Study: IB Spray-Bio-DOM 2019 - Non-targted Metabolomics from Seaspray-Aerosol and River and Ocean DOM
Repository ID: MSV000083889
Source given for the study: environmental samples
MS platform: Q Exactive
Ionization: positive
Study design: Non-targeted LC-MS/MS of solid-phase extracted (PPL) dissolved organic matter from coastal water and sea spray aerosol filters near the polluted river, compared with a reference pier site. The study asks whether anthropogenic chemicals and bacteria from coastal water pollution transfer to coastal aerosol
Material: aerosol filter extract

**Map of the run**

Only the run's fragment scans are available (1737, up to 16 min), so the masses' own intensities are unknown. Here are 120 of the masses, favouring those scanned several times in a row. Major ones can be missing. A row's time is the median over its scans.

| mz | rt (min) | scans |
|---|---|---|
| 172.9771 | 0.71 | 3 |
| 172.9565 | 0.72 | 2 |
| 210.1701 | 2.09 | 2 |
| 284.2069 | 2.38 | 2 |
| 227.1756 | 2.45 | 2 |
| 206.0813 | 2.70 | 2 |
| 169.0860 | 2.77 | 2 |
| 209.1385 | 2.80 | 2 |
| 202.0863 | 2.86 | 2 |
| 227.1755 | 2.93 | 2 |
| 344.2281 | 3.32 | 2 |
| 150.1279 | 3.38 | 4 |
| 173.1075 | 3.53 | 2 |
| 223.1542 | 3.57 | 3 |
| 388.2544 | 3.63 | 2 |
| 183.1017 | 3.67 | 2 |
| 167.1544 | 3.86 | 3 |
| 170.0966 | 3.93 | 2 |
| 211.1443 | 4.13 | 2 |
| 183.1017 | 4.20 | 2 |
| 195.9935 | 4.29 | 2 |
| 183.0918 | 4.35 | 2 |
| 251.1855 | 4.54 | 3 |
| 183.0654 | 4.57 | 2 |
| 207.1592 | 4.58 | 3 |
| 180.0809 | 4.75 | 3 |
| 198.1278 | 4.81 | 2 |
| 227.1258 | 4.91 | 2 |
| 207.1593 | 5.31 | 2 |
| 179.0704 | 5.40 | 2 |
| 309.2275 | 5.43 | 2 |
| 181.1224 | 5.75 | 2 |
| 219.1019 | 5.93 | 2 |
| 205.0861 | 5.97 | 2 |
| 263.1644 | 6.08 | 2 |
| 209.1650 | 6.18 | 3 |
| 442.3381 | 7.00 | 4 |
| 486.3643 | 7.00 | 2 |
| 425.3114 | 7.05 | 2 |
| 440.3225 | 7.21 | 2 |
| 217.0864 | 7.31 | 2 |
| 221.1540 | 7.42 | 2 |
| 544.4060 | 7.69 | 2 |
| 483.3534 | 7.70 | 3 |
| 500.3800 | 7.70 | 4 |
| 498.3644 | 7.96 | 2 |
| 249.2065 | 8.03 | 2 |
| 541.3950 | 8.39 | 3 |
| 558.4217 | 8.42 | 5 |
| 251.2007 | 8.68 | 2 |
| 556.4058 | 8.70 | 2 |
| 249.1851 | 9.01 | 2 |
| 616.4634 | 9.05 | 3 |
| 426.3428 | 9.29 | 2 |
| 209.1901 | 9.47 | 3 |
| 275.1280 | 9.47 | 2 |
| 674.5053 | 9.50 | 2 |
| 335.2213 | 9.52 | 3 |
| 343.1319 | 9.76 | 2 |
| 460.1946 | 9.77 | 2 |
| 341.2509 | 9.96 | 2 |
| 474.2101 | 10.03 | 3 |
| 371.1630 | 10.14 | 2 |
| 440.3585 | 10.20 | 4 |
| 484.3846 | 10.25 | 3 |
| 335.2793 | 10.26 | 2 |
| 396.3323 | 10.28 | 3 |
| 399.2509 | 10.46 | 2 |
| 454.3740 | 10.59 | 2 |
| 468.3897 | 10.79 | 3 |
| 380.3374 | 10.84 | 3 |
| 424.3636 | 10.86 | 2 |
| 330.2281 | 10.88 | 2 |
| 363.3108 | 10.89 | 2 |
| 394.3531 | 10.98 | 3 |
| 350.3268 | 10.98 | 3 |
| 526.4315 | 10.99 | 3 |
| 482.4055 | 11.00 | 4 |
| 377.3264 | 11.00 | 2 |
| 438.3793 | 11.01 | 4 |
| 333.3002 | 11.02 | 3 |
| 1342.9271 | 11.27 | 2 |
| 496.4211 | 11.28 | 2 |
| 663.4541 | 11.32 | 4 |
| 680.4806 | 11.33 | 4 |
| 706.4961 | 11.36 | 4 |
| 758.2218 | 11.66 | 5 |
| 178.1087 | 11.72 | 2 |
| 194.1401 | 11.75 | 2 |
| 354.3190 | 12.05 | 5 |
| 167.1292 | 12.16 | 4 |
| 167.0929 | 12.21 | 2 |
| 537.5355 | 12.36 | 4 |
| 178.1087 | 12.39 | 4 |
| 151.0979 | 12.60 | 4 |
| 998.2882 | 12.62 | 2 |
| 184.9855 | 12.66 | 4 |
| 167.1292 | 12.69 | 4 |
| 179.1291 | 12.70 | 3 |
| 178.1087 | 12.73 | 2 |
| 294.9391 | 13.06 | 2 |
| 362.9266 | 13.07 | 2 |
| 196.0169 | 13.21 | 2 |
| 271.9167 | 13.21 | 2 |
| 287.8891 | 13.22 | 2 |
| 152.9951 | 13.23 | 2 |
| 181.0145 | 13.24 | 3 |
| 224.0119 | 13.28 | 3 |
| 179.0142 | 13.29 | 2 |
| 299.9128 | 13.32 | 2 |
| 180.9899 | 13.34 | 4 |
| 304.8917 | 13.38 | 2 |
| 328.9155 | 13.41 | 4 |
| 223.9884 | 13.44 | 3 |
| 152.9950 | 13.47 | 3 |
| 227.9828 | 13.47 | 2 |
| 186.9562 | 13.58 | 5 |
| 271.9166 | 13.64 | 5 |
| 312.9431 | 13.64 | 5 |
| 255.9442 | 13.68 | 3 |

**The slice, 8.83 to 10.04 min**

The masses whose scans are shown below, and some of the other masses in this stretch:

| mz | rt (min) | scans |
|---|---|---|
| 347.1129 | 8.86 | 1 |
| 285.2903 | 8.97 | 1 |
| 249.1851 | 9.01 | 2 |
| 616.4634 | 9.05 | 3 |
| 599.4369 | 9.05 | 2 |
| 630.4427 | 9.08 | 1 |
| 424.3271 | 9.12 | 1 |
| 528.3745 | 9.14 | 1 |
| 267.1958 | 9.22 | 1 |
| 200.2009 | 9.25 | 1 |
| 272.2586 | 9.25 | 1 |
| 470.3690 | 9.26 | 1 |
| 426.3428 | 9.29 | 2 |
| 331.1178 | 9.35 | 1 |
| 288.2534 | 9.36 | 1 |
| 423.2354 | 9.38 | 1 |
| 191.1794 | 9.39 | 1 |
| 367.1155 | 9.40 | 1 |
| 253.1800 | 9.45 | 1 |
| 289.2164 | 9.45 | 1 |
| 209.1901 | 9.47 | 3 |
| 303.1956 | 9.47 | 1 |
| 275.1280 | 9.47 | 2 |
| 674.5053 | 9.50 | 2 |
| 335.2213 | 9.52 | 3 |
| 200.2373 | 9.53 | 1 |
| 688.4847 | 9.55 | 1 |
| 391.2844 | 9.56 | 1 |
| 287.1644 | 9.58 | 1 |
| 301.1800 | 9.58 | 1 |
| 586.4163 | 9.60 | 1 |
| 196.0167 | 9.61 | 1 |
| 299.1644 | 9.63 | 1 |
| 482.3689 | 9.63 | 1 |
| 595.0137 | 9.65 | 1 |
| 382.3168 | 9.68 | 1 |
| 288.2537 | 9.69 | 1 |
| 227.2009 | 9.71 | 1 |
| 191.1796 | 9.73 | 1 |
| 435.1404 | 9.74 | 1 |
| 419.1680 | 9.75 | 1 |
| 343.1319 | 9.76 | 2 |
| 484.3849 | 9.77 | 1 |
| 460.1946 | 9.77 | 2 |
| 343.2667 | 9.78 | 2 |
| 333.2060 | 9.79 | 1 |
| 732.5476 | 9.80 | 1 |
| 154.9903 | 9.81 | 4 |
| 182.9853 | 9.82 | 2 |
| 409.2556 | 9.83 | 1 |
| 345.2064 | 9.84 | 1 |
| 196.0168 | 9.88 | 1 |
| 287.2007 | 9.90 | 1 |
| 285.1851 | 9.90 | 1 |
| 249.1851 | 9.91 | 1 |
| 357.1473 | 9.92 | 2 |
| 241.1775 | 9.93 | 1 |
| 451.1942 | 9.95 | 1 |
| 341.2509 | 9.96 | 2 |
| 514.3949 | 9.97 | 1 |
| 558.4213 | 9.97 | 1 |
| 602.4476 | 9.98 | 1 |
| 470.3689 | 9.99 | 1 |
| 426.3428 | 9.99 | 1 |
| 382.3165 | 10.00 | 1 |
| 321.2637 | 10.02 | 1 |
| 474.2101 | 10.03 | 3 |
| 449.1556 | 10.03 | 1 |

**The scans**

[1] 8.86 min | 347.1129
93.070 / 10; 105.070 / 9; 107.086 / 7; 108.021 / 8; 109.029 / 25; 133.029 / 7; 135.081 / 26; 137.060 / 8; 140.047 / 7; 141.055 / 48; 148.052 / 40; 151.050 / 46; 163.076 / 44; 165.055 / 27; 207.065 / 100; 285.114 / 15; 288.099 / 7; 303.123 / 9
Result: Ion C18H19O7+, likely [M+H]+ of C18H18O7; structure open. (p = 0.83).
Fragment ions:
  303.123 C17H19O5+ loss of CO2
  207.065 C11H11O4+
  165.055 C9H9O3+
  163.076 C10H11O2+
  148.052 C9H8O2+•
  141.055 C7H9O3+
  137.060 C8H9O2+
  135.081 C9H11O+
  133.029 C8H5O2+
  109.029 C6H5O2+
  107.086 C8H11+
  105.070 C8H9+
  93.070 C7H9+

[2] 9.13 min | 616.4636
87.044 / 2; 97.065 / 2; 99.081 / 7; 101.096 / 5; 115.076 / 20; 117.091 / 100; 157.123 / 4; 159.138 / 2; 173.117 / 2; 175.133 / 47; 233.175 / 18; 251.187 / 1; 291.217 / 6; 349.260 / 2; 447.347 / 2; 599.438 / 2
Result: PPG (10), CC(O)COC(C)COC(C)COC(C)COC(C)COC(C)COC(C)COC(C)COC(C)COC(C)CO or a close isomer (C30H62O11, [M+NH4]+). (p = 0.95). Likely class: Organooxygen compounds.
Ranked candidates for C30H62O11 [M+NH4]+:
  0.48 PPG (10), CC(O)COC(C)COC(C)COC(C)COC(C)COC(C)COC(C)COC(C)COC(C)COC(C)CO
  0.10 CC(O)COC(C)COC(C)COC(C)COC(C)COCC(C)OCC(C)OCC(C)OCC(C)OCC(C)O
  0.42 none of these
Fragment ions:
  291.217 C15H31O5+
  233.175 C12H25O4+
  175.133 C9H19O3+
  117.091 C6H13O2+
  115.076 C6H11O2+
  101.096 C6H13O+
  99.081 C6H11O+

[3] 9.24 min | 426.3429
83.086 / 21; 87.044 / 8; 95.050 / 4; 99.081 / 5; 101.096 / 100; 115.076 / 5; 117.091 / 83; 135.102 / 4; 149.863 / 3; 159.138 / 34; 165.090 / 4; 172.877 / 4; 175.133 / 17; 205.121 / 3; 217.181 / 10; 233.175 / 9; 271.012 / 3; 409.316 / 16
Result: Ion C21H48NO7+, likely [M+NH4]+ of C21H44O7; structure open. (p = 0.96). Likely class: Organooxygen compounds.
Ranked candidates for C21H44O7 [M+NH4]+:
  0.14 CC(O)COC(C)COC(C)COC(C)COC(C)COC(C)COC(C)C (in silico)
  0.06 CC(C)OC(C)COC(C)COC(C)COC(C)COC(C)COC(C)CO
  0.05 CCCOCC(C)OCC(C)OCC(C)OCC(C)OCC(C)OCC(C)O (in silico)
  0.03 CCCOC(C)COC(C)COC(C)COC(C)COC(C)COC(C)CO (in silico)
  0.72 none of these
Fragment ions:
  409.316 C21H45O7+ loss of NH3
  233.175 C12H25O4+
  217.181 C12H25O3+
  175.133 C9H19O3+
  159.138 C9H19O2+
  117.091 C6H13O2+
  115.076 C6H11O2+
  101.096 C6H13O+
  99.081 C6H11O+
  95.050 C6H7O+
  87.044 C4H7O2+
  83.086 C6H11+

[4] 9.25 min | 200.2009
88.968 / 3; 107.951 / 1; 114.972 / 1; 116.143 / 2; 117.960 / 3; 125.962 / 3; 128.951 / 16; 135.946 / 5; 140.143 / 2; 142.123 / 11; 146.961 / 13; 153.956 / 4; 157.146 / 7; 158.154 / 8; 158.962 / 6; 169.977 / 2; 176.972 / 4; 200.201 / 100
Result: Ion formula probably C12H26NO+.

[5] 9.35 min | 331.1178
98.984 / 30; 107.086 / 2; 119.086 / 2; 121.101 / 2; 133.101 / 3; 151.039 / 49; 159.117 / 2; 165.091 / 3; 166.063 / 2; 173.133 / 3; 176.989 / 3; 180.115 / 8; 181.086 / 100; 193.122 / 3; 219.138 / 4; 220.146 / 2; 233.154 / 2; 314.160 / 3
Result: Ion C18H19O6+, likely [M+H]+ of C18H18O6; structure open. (p = 0.84).
Fragment ions:
  181.086 C10H13O3+
  151.039 C8H7O3+

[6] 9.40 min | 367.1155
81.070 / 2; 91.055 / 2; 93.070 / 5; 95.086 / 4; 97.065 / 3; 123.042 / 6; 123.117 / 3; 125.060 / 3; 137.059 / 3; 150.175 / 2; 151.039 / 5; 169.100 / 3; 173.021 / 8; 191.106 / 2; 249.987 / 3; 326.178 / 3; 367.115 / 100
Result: Ion formula probably C19H20NaO6+. (p = 0.65).
Fragment ions:
  367.115 precursor
  173.021 C8H6NaO3+
  151.039 C8H7O3+
  137.059 C8H9O2+
  125.060 C7H9O2+
  123.117 C9H15+
  123.042 C5H8NaO2+
  97.065 C6H9O+
  95.086 C7H11+
  93.070 C7H9+
  91.055 C7H7+
  81.070 C6H9+

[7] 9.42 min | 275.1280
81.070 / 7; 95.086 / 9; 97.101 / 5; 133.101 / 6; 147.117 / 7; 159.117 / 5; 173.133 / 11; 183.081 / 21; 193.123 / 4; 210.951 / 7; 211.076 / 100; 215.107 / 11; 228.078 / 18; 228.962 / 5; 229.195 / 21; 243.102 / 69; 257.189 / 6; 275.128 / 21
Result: Composition C16H19O4+; not identified further. (p = 1.00).
Fragment ions:
  275.128 precursor
  243.102 C15H15O3+ loss of CH4O
  228.078 C14H12O3+•
  215.107 C14H15O2+ loss of C2H4O2
  211.076 C14H11O2+
  193.123 C12H17O2+ loss of C4H2O2
  183.081 C13H11O+ loss of C3H8O3
  173.133 C13H17+
  159.117 C12H15+
  147.117 C11H15+
  133.101 C10H13+
  97.101 C7H13+
  95.086 C7H11+
  81.070 C6H9+

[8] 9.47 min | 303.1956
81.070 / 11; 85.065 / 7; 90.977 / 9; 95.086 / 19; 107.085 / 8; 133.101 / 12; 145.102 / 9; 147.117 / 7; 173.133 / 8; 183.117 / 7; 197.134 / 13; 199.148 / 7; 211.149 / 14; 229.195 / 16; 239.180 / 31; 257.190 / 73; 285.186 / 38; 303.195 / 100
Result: Level 3: related to the [M+H-H2O]+ ion of a known compound, CC1(C(=O)O)CCCC2(C)C1CCC13CC(CCC21)C1(CO)OC31, with -CH2 (-14.0157 Da). (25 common, 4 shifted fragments) Ion formula C19H27O3+. The formula is firmer than the structure.
Fragment ions:
  303.195 precursor
  285.186 C19H25O2+ loss of H2O
  257.190 C18H25O+ loss of CH2O2
  239.180 C18H23+ loss of CH2O2 + H2O
  229.195 C17H25+ loss of C2H2O3
  211.149 C16H19+ loss of C3H8O3
  199.148 C15H19+
  197.134 C15H17+
  183.117 C14H15+
  173.133 C13H17+
  147.117 C11H15+
  145.102 C11H13+
  133.101 C10H13+
  107.085 C8H11+
  95.086 C7H11+
  81.070 C6H9+

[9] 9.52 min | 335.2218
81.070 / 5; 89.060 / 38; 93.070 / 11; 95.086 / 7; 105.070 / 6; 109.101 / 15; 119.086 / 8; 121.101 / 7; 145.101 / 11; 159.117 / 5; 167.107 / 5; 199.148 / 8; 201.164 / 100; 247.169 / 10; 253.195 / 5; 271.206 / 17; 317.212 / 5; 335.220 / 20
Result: Ion C20H31O4+, likely [M+H]+ of C20H30O4; structure open. (p = 0.96).
Ranked candidates for C20H30O4 [M+H]+:
  0.08 CC(C)C1(O)C=C2C(=O)CC3C(C)(C(=O)O)CCCC3(C)C2CC1
  0.04 CC1(C(=O)O)CCCC2(C)C3CC4OC(C)(C)C4(O)C=C3CCC12
  0.88 none of these
Fragment ions:
  335.220 precursor
  317.212 C20H29O3+ loss of H2O
  271.206 C19H27O+ loss of CH2O2 + H2O
  253.195 C19H25+
  247.169 C16H23O2+ loss of C4H8O2
  201.164 C15H21+
  199.148 C15H19+
  167.107 C10H15O2+
  159.117 C12H15+
  145.101 C11H13+
  121.101 C9H13+
  119.086 C9H11+
  109.101 C8H13+
  105.070 C8H9+
  95.086 C7H11+
  93.070 C7H9+
  81.070 C6H9+

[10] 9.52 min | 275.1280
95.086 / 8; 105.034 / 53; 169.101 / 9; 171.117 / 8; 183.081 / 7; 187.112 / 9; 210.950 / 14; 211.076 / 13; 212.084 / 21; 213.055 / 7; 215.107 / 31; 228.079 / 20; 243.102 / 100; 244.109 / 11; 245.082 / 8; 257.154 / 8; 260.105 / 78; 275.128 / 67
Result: Composition C16H19O4+; not identified further. (p = 1.00).
Fragment ions:
  275.128 precursor
  260.105 C15H16O4+•
  244.109 C15H16O3+•
  243.102 C15H15O3+ loss of CH4O
  228.079 C14H12O3+•
  215.107 C14H15O2+ loss of C2H4O2
  213.055 C13H9O3+
  212.084 C14H12O2+•
  211.076 C14H11O2+
  187.112 C13H15O+ loss of C3H4O3
  183.081 C13H11O+ loss of C3H8O3
  171.117 C13H15+
  169.101 C13H13+
  105.034 C7H5O+
  95.086 C7H11+

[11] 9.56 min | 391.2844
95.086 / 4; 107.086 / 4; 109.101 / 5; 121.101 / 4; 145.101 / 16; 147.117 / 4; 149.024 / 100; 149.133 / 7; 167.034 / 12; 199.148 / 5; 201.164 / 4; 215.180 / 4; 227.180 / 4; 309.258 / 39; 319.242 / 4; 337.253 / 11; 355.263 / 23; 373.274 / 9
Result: [M+H]+ of C24H38O4. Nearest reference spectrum 12-Ketolithocholic acid, C1(C(C)CCC(=O)O)CCC2C3CCC4CC(O)CCC4(C)C3CC(=O)C12C; the fit is partial, so an isomer is as likely. Class: Lipids and lipid-like molecules > Steroids and steroid derivatives.
Fragment ions:
  373.274 C24H37O3+ loss of H2O
  355.263 C24H35O2+ loss of 2 H2O
  337.253 C24H33O+ loss of 3 H2O
  319.242 C24H31+
  309.258 C23H33+
  227.180 C17H23+
  215.180 C16H23+
  201.164 C15H21+
  199.148 C15H19+
  167.034 C8H7O4+
  149.133 C11H17+
  149.024 C8H5O3+
  147.117 C11H15+
  145.101 C11H13+
  121.101 C9H13+
  109.101 C8H13+
  107.086 C8H11+
  95.086 C7H11+

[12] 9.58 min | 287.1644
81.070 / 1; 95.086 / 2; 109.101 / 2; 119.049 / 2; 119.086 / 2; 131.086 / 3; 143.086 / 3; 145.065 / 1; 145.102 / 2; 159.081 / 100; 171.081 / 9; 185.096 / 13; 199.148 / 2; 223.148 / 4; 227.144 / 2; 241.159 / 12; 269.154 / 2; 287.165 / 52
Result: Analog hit: 1,4a-dimethyl-9-oxo-7-propan-2-yl-3,4,10,10a-tetrahydro-2H-phenanthrene-1-carboxylic acid | CC(C)c1ccc2c(c1)C(=O)CC1C(C)(C(=O)O)CCCC21C | [M+H]+ | delta -28.0313 | -C2H4. 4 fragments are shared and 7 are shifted. Likely C18H22O3, observed as [M+H]+. Treat the relationship as a lead only.
Fragment ions:
  287.165 precursor
  241.159 C17H21O+ loss of CH2O2
  227.144 C16H19O+ loss of C2H4O2
  223.148 C17H19+ loss of CH2O2 + H2O
  199.148 C15H19+ loss of C3H4O3
  185.096 C13H13O+
  171.081 C12H11O+
  159.081 C11H11O+
  145.102 C11H13+
  145.065 C10H9O+
  131.086 C10H11+
  119.086 C9H11+
  119.049 C8H7O+

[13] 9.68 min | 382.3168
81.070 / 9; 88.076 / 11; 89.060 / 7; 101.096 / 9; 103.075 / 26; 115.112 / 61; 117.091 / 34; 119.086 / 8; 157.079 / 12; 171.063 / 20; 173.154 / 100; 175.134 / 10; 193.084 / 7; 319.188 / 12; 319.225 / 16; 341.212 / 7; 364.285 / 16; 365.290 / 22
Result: Ion C19H44NO6+, likely [M+NH4]+ of C19H40O6; structure open. (p = 0.94). Likely class: Organooxygen compounds.
Ranked candidates for C19H40O6 [M+NH4]+:
  0.07 5,8,11,14-tetramethyl-4,7,10,13,16-pentaoxaicosan-2-ol, CCCCOCC(C)OCC(C)OCC(C)OCC(C)OCC(C)O
  0.03 CC(C)COC(C)COC(C)COC(C)COC(C)COC(C)CO
  0.03 CCCCOCCCOCCCOCCCOCCCOCCCO (in silico)
  0.87 none of these
Fragment ions:
  365.290 C19H41O6+ loss of NH3
  175.134 C9H19O3+
  173.154 C10H21O2+
  119.086 C9H11+
  117.091 C6H13O2+
  115.112 C7H15O+
  103.075 C5H11O2+
  101.096 C6H13O+
  89.060 C4H9O2+
  81.070 C6H9+

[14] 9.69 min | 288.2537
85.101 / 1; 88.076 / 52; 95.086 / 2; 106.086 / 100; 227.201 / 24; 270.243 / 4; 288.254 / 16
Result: Lauryl diethanolamide, CCCCCCCCCCCC(=O)N(CCO)CCO or a close isomer (C16H33NO3, [M+H]+). (p = 0.99).
Ranked candidates for C16H33NO3 [M+H]+:
  0.16 Lauryl diethanolamide, CCCCCCCCCCCC(=O)N(CCO)CCO
  0.84 none of these
Fragment ions:
  288.254 precursor
  270.243 C16H32NO2+ loss of H2O
  227.201 C14H27O2+ loss of C2H7NO
  106.086 C4H12NO2+
  88.076 C4H10NO+

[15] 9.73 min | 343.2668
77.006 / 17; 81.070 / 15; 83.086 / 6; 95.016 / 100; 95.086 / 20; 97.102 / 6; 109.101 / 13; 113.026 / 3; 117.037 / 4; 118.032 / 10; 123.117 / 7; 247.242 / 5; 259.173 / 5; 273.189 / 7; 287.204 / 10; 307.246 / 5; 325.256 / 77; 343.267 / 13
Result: Ion C20H39O2S+, likely [M+H]+ of C20H38O2S; structure open. (p = 0.75).
Ranked candidates for C20H38O2S [M+H]+:
  0.18 CCCCCC=CCC=CCCCCCCCCS(=O)CCO (in silico)
  0.82 none of these
Fragment ions:
  343.267 precursor
  325.256 C20H37OS+ loss of H2O
  307.246 C20H35S+ loss of 2 H2O
  287.204 C16H31O2S+ loss of C4H8
  273.189 C15H29O2S+ loss of C5H10
  259.173 C14H27O2S+ loss of C6H12
  247.242 C18H31+
  123.117 C9H15+
  117.037 C5H9OS+
  109.101 C8H13+
  97.102 C7H13+
  95.086 C7H11+
  95.016 C2H7O2S+
  83.086 C6H11+
  81.070 C6H9+
  77.006 C2H5OS+

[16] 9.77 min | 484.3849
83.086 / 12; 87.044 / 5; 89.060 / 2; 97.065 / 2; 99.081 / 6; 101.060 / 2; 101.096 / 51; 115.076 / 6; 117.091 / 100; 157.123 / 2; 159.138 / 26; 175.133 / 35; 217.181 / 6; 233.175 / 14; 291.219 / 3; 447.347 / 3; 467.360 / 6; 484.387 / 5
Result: Ion C24H54NO8+, likely [M+NH4]+ of C24H50O8; structure open. (p = 0.97).
Ranked candidates for C24H50O8 [M+NH4]+:
  0.20 CCCOC(C)COC(C)COC(C)COC(C)COC(C)COC(C)COC(C)CO
  0.14 CC(O)COC(C)COC(C)COC(C)COC(C)COC(C)COC(C)COC(C)C (in silico)
  0.66 none of these
Fragment ions:
  484.387 precursor
  467.360 C24H51O8+ loss of NH3
  233.175 C12H25O4+
  217.181 C12H25O3+
  175.133 C9H19O3+
  159.138 C9H19O2+
  117.091 C6H13O2+
  115.076 C6H11O2+
  101.096 C6H13O+
  99.081 C6H11O+
  87.044 C4H7O2+
  83.086 C6H11+

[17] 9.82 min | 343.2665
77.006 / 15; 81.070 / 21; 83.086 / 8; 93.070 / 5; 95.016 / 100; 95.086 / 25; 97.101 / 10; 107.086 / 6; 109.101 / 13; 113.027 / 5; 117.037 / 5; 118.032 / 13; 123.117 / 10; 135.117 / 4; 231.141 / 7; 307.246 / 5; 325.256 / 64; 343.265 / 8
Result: Ion formula probably C20H39O2S+. (p = 0.76).
Fragment ions:
  343.265 precursor
  325.256 C20H37OS+ loss of H2O
  307.246 C20H35S+ loss of 2 H2O
  231.141 C12H23O2S+
  135.117 C10H15+
  123.117 C9H15+
  117.037 C5H9OS+
  109.101 C8H13+
  107.086 C8H11+
  97.101 C7H13+
  95.086 C7H11+
  95.016 C2H7O2S+
  93.070 C7H9+
  83.086 C6H11+
  81.070 C6H9+
  77.006 C2H5OS+

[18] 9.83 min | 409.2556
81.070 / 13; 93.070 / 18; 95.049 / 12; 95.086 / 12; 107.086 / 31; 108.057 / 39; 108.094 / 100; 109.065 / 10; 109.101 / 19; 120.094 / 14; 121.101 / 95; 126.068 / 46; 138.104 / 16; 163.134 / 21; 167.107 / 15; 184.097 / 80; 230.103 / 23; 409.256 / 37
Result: By mass alone: 121.101 C9H13+, 109.101 C8H13+, 109.065 C7H9O+, 107.086 C8H11+, 95.086 C7H11+, 95.049 C6H7O+, 93.070 C7H9+, 81.070 C6H9+.

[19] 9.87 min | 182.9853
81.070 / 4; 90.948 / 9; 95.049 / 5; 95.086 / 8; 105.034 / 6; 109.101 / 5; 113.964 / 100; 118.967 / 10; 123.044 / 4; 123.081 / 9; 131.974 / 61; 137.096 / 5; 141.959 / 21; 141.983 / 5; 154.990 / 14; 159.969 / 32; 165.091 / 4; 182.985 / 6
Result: Likely inorganic or metal-containing ion. A better scan would help confirm this. (p = 0.78)

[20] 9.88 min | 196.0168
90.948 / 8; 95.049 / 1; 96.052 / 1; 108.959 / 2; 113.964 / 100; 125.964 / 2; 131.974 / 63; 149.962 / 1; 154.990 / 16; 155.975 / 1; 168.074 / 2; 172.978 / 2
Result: Likely inorganic or metal-containing ion. (p = 0.80)

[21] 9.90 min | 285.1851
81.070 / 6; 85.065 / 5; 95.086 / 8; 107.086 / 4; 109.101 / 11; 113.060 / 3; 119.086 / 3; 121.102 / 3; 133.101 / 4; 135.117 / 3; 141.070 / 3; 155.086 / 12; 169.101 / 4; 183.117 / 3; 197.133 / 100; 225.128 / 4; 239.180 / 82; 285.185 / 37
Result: Composition C19H25O2+; not identified further. (p = 1.00).
Fragment ions:
  285.185 precursor
  239.180 C18H23+ loss of CH2O2
  197.133 C15H17+ loss of C4H8O2
  155.086 C12H11+
  133.101 C10H13+
  109.101 C8H13+
  95.086 C7H11+
  85.065 C5H9O+
  81.070 C6H9+

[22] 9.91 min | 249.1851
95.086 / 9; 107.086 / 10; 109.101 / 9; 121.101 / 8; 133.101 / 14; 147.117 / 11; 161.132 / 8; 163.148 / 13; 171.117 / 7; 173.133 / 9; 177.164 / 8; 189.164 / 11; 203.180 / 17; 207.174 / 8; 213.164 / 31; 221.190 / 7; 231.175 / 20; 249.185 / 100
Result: Composition C16H25O2+; not identified further. (p = 1.00).
Fragment ions:
  249.185 precursor
  231.175 C16H23O+ loss of H2O
  221.190 C15H25O+ loss of CO
  213.164 C16H21+ loss of 2 H2O
  207.174 C14H23O+ loss of C2H2O
  203.180 C15H23+ loss of CH2O2
  189.164 C14H21+ loss of C2H4O2
  177.164 C13H21+ loss of C3H4O2
  173.133 C13H17+ loss of C3H8O2
  171.117 C13H15+
  163.148 C12H19+ loss of C4H6O2
  161.132 C12H17+ loss of C4H8O2
  147.117 C11H15+
  133.101 C10H13+
  121.101 C9H13+
  109.101 C8H13+
  107.086 C8H11+
  95.086 C7H11+

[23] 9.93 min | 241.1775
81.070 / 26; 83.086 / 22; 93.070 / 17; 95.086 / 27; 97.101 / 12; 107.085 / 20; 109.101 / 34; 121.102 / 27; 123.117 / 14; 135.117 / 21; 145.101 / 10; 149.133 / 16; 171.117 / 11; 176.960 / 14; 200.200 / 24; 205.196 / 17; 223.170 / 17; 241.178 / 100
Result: Ion C12H26NaO3+, likely [M+Na]+ of C12H26O3; structure open. (p = 0.93). Likely class: Organooxygen compounds. Another ion of the same compound would help confirm this.
Fragment ions:
  241.178 precursor
  149.133 C11H17+
  135.117 C10H15+
  123.117 C9H15+
  121.102 C9H13+
  109.101 C8H13+
  107.085 C8H11+
  97.101 C7H13+
  95.086 C7H11+
  93.070 C7H9+
  83.086 C6H11+
  81.070 C6H9+

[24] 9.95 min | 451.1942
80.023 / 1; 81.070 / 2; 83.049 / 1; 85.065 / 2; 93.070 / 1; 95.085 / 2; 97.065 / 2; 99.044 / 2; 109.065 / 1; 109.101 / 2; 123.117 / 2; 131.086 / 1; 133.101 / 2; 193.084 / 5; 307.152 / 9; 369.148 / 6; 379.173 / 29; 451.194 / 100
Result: [M+Na]+ of C21H32O9, probably Ebecryl 53, C=CC(=O)OCCCOCC(COCCCOC(=O)C=C)OCCCOC(=O)C=C. (p = 0.76).
Ranked candidates for C21H32O9 [M+Na]+:
  0.76 Ebecryl 53, C=CC(=O)OCCCOCC(COCCCOC(=O)C=C)OCCCOC(=O)C=C
  0.05 C=CC(=O)OCCC(O)C(CC)(C(O)CCOC(=O)C=C)C(O)CCOC(=O)C=C
  0.19 none of these
Fragment ions:
  451.194 precursor
  379.173 C18H28NaO7+ loss of C3H4O2
  307.152 C15H24NaO5+
  193.084 C9H14NaO3+
  133.101 C10H13+
  131.086 C10H11+
  123.117 C9H15+
  109.101 C8H13+
  109.065 C7H9O+
  99.044 C5H7O2+ from *CCOC(=O)C=C
  97.065 C6H9O+
  95.085 C7H11+
  93.070 C7H9+
  85.065 C5H9O+
  81.070 C6H9+

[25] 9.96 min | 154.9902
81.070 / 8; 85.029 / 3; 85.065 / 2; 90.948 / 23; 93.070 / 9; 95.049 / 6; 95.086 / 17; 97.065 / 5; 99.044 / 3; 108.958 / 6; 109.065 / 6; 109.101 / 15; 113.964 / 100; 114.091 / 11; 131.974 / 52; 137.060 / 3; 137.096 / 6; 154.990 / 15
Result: Probably not a sample metabolite as such: iron adduct ion, FeC4H7N2O+. (p = 0.92)

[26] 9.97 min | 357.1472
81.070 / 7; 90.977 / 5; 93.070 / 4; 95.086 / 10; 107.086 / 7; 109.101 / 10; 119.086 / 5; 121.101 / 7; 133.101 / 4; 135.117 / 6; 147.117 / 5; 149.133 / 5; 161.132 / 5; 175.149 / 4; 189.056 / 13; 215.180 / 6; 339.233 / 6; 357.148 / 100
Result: By mass alone: 161.132 C12H17+, 149.133 C11H17+, 147.117 C11H15+, 135.117 C10H15+, 133.101 C10H13+, 121.101 C9H13+, 119.086 C9H11+, 109.101 C8H13+, 107.086 C8H11+, 95.086 C7H11+, 93.070 C7H9+, 81.070 C6H9+.

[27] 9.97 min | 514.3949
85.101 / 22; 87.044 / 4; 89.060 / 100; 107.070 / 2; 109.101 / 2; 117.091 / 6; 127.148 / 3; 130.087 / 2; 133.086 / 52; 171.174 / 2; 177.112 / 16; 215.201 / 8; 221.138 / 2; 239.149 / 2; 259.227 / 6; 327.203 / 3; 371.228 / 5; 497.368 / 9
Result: [M+NH4]+ of C25H52O9; best candidate, uncertain: CCCCCCCCCOCCOCCOCCOCCOCCOCCOCCOCCO. (p = 0.65).
Ranked candidates for C25H52O9 [M+NH4]+:
  0.65 CCCCCCCCCOCCOCCOCCOCCOCCOCCOCCOCCO
  0.35 none of these
Fragment ions:
  497.368 C25H53O9+ loss of NH3
  371.228 C16H35O9+
  259.227 C15H31O3+
  215.201 C13H27O2+
  177.112 C8H17O4+
  133.086 C6H13O3+
  117.091 C6H13O2+
  89.060 C4H9O2+
  87.044 C4H7O2+
  85.101 C6H13+

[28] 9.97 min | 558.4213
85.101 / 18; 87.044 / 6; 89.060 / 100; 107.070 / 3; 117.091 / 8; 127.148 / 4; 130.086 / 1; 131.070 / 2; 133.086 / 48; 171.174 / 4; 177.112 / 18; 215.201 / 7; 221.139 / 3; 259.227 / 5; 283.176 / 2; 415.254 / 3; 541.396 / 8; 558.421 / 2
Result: [M+NH4]+ of C27H56O10; best candidate, uncertain: CCCCCCCCCOCCOCCOCCOCCOCCOCCOCCOCCOCCO. (p = 0.70). Likely class: Organooxygen compounds.
Ranked candidates for C27H56O10 [M+NH4]+:
  0.70 CCCCCCCCCOCCOCCOCCOCCOCCOCCOCCOCCOCCO
  0.30 none of these
Fragment ions:
  558.421 precursor
  541.396 C27H57O10+ loss of NH3
  259.227 C15H31O3+
  215.201 C13H27O2+
  177.112 C8H17O4+
  133.086 C6H13O3+
  127.148 C9H19+
  117.091 C6H13O2+
  89.060 C4H9O2+
  87.044 C4H7O2+
  85.101 C6H13+

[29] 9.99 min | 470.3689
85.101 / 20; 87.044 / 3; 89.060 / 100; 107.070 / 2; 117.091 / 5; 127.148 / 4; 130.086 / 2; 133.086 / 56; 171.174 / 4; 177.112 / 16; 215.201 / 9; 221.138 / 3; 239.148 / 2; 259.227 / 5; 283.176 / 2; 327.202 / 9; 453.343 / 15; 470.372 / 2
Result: [M+NH4]+ of C23H48O8; best candidate, uncertain: CCCCCCCCCOCCOCCOCCOCCOCCOCCOCCO. (p = 0.62). Likely class: Organooxygen compounds.
Ranked candidates for C23H48O8 [M+NH4]+:
  0.62 CCCCCCCCCOCCOCCOCCOCCOCCOCCOCCO
  0.38 none of these
Fragment ions:
  470.372 precursor
  453.343 C23H49O8+ loss of NH3
  327.202 C14H31O8+
  215.201 C13H27O2+
  177.112 C8H17O4+
  133.086 C6H13O3+
  117.091 C6H13O2+
  89.060 C4H9O2+
  85.101 C6H13+

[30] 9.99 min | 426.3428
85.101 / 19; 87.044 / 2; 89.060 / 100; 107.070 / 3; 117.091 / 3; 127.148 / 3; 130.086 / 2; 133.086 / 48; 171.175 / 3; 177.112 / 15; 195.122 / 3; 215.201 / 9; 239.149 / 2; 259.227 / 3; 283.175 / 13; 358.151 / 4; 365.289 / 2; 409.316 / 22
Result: [M+NH4]+ of C21H44O7; best candidate, uncertain: CCCCCCCCCOCCOCCOCCOCCOCCOCCO. (p = 0.66).
Ranked candidates for C21H44O7 [M+NH4]+:
  0.66 CCCCCCCCCOCCOCCOCCOCCOCCOCCO
  0.34 none of these
Fragment ions:
  409.316 C21H45O7+ loss of NH3
  283.175 C12H27O7+
  215.201 C13H27O2+
  177.112 C8H17O4+
  133.086 C6H13O3+
  89.060 C4H9O2+
  85.101 C6H13+

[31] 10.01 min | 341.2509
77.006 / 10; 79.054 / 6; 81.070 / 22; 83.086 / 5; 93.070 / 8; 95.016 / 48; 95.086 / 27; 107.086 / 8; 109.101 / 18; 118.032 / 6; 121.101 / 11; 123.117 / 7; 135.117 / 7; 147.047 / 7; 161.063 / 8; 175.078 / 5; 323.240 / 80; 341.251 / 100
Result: Tentative formulas, best first: C20H37O2S+ 0.81. Assuming C20H37O2S+: fragment formulas: 323.240 C20H35OS+, 175.078 C8H15O2S+, 161.063 C7H13O2S+, 147.047 C6H11O2S+, 135.117 C10H15+, 123.117 C9H15+, 121.101 C9H13+, 109.101 C8H13+, 107.086 C8H11+, 95.086 C7H11+, 95.016 C2H7O2S+, 93.070 C7H9+, 83.086 C6H11+, 81.070 C6H9+, 79.054 C6H7+, 77.006 C2H5OS+. Mass differences fit H2O to 323.240.

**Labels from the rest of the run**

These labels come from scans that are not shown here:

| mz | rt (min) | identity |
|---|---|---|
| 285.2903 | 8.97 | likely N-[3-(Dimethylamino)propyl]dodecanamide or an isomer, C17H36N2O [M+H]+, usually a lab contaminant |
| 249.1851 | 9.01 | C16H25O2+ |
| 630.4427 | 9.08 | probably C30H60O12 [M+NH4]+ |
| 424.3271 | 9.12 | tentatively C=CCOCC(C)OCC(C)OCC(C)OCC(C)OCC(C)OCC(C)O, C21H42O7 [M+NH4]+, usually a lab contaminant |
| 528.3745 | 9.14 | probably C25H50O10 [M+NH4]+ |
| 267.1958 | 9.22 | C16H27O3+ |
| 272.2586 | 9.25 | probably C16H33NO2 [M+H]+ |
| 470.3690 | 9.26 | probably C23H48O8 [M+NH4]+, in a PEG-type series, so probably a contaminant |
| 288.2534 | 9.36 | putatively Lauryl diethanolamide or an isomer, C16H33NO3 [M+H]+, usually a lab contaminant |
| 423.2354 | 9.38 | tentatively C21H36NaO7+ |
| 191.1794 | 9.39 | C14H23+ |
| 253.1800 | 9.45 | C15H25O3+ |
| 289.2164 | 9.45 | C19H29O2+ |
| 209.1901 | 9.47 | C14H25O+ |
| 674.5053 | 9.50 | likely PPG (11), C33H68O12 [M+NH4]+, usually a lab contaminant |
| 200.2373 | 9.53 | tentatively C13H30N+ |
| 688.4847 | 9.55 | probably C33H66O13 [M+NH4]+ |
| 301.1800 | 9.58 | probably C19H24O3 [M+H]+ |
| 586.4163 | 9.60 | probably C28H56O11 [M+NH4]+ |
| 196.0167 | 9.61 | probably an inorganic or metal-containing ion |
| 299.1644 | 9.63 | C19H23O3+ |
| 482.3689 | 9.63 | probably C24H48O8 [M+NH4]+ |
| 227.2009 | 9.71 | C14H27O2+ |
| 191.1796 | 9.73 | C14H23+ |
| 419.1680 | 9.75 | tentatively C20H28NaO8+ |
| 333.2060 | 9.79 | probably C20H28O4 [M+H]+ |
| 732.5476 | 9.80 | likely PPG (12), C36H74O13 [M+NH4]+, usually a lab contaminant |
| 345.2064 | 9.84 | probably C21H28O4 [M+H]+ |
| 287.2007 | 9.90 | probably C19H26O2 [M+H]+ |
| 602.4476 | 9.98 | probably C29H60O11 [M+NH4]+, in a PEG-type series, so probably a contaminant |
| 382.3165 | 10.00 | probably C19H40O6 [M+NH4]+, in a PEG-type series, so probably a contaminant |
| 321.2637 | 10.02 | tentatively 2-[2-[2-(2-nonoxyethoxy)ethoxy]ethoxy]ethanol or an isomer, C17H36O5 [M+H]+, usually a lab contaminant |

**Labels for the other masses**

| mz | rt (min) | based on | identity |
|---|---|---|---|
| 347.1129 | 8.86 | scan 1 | probably C18H18O7 [M+H]+ |
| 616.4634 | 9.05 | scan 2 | PPG (10) or an isomer, C30H62O11 [M+NH4]+, usually a lab contaminant |
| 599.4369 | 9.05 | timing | probably [M+H]+ of the molecule that gives 616.4634 (PPG (10) or an isomer), usually a lab contaminant |
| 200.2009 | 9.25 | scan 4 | tentatively C12H26NO+ |
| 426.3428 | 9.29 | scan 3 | probably C21H44O7 [M+NH4]+, in a PEG-type series, so probably a contaminant |
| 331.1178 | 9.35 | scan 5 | probably C18H18O6 [M+H]+ |
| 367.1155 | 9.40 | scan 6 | tentatively C19H20NaO6+ |
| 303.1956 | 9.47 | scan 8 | C19H27O3+ |
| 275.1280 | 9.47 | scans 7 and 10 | C16H19O4+ |
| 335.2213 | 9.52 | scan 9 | probably C20H30O4 [M+H]+ |
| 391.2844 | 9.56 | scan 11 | tentatively 12-Ketolithocholic acid or an isomer, C24H38O4 [M+H]+ |
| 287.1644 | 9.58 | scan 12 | probably C18H22O3 [M+H]+ |
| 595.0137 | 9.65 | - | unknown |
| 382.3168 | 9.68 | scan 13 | probably C19H40O6 [M+NH4]+, in a PEG-type series, so probably a contaminant |
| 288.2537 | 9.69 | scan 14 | Lauryl diethanolamide or an isomer, C16H33NO3 [M+H]+, usually a lab contaminant |
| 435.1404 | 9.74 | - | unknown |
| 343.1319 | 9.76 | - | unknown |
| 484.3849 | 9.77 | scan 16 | probably C24H50O8 [M+NH4]+, in a PEG-type series, so probably a contaminant |
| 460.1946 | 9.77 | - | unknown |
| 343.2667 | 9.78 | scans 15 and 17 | probably C20H38O2S [M+H]+ |
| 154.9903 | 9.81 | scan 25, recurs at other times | probably an iron adduct ion (perhaps background, or a peak's tail) |
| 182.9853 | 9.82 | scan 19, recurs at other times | probably an inorganic or metal-containing ion (perhaps background, or a peak's tail) |
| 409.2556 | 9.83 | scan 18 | unknown |
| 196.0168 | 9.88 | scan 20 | probably an inorganic or metal-containing ion |
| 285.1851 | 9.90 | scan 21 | C19H25O2+ |
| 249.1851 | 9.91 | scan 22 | C16H25O2+ |
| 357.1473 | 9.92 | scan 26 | unknown |
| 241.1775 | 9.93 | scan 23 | probably C12H26O3 [M+Na]+ |
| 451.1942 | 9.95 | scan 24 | likely Ebecryl 53, C21H32O9 [M+Na]+ |
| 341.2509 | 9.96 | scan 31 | unknown |
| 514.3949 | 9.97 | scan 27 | tentatively CCCCCCCCCOCCOCCOCCOCCOCCOCCOCCOCCO, C25H52O9 [M+NH4]+, usually a lab contaminant |
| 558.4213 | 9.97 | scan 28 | tentatively CCCCCCCCCOCCOCCOCCOCCOCCOCCOCCOCCOCCO, C27H56O10 [M+NH4]+, usually a lab contaminant |
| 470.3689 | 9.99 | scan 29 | tentatively CCCCCCCCCOCCOCCOCCOCCOCCOCCOCCO, C23H48O8 [M+NH4]+, usually a lab contaminant |
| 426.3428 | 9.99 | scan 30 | tentatively CCCCCCCCCOCCOCCOCCOCCOCCOCCO, C21H44O7 [M+NH4]+, usually a lab contaminant |
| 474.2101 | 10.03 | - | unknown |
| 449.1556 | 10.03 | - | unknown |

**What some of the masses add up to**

- At 9.05 min, 2 masses probably come from one molecule, PPG (10) or an isomer (C30H62O11), usually a lab contaminant: 616.4634 [M+NH4]+ and 599.4369 [M+H]+.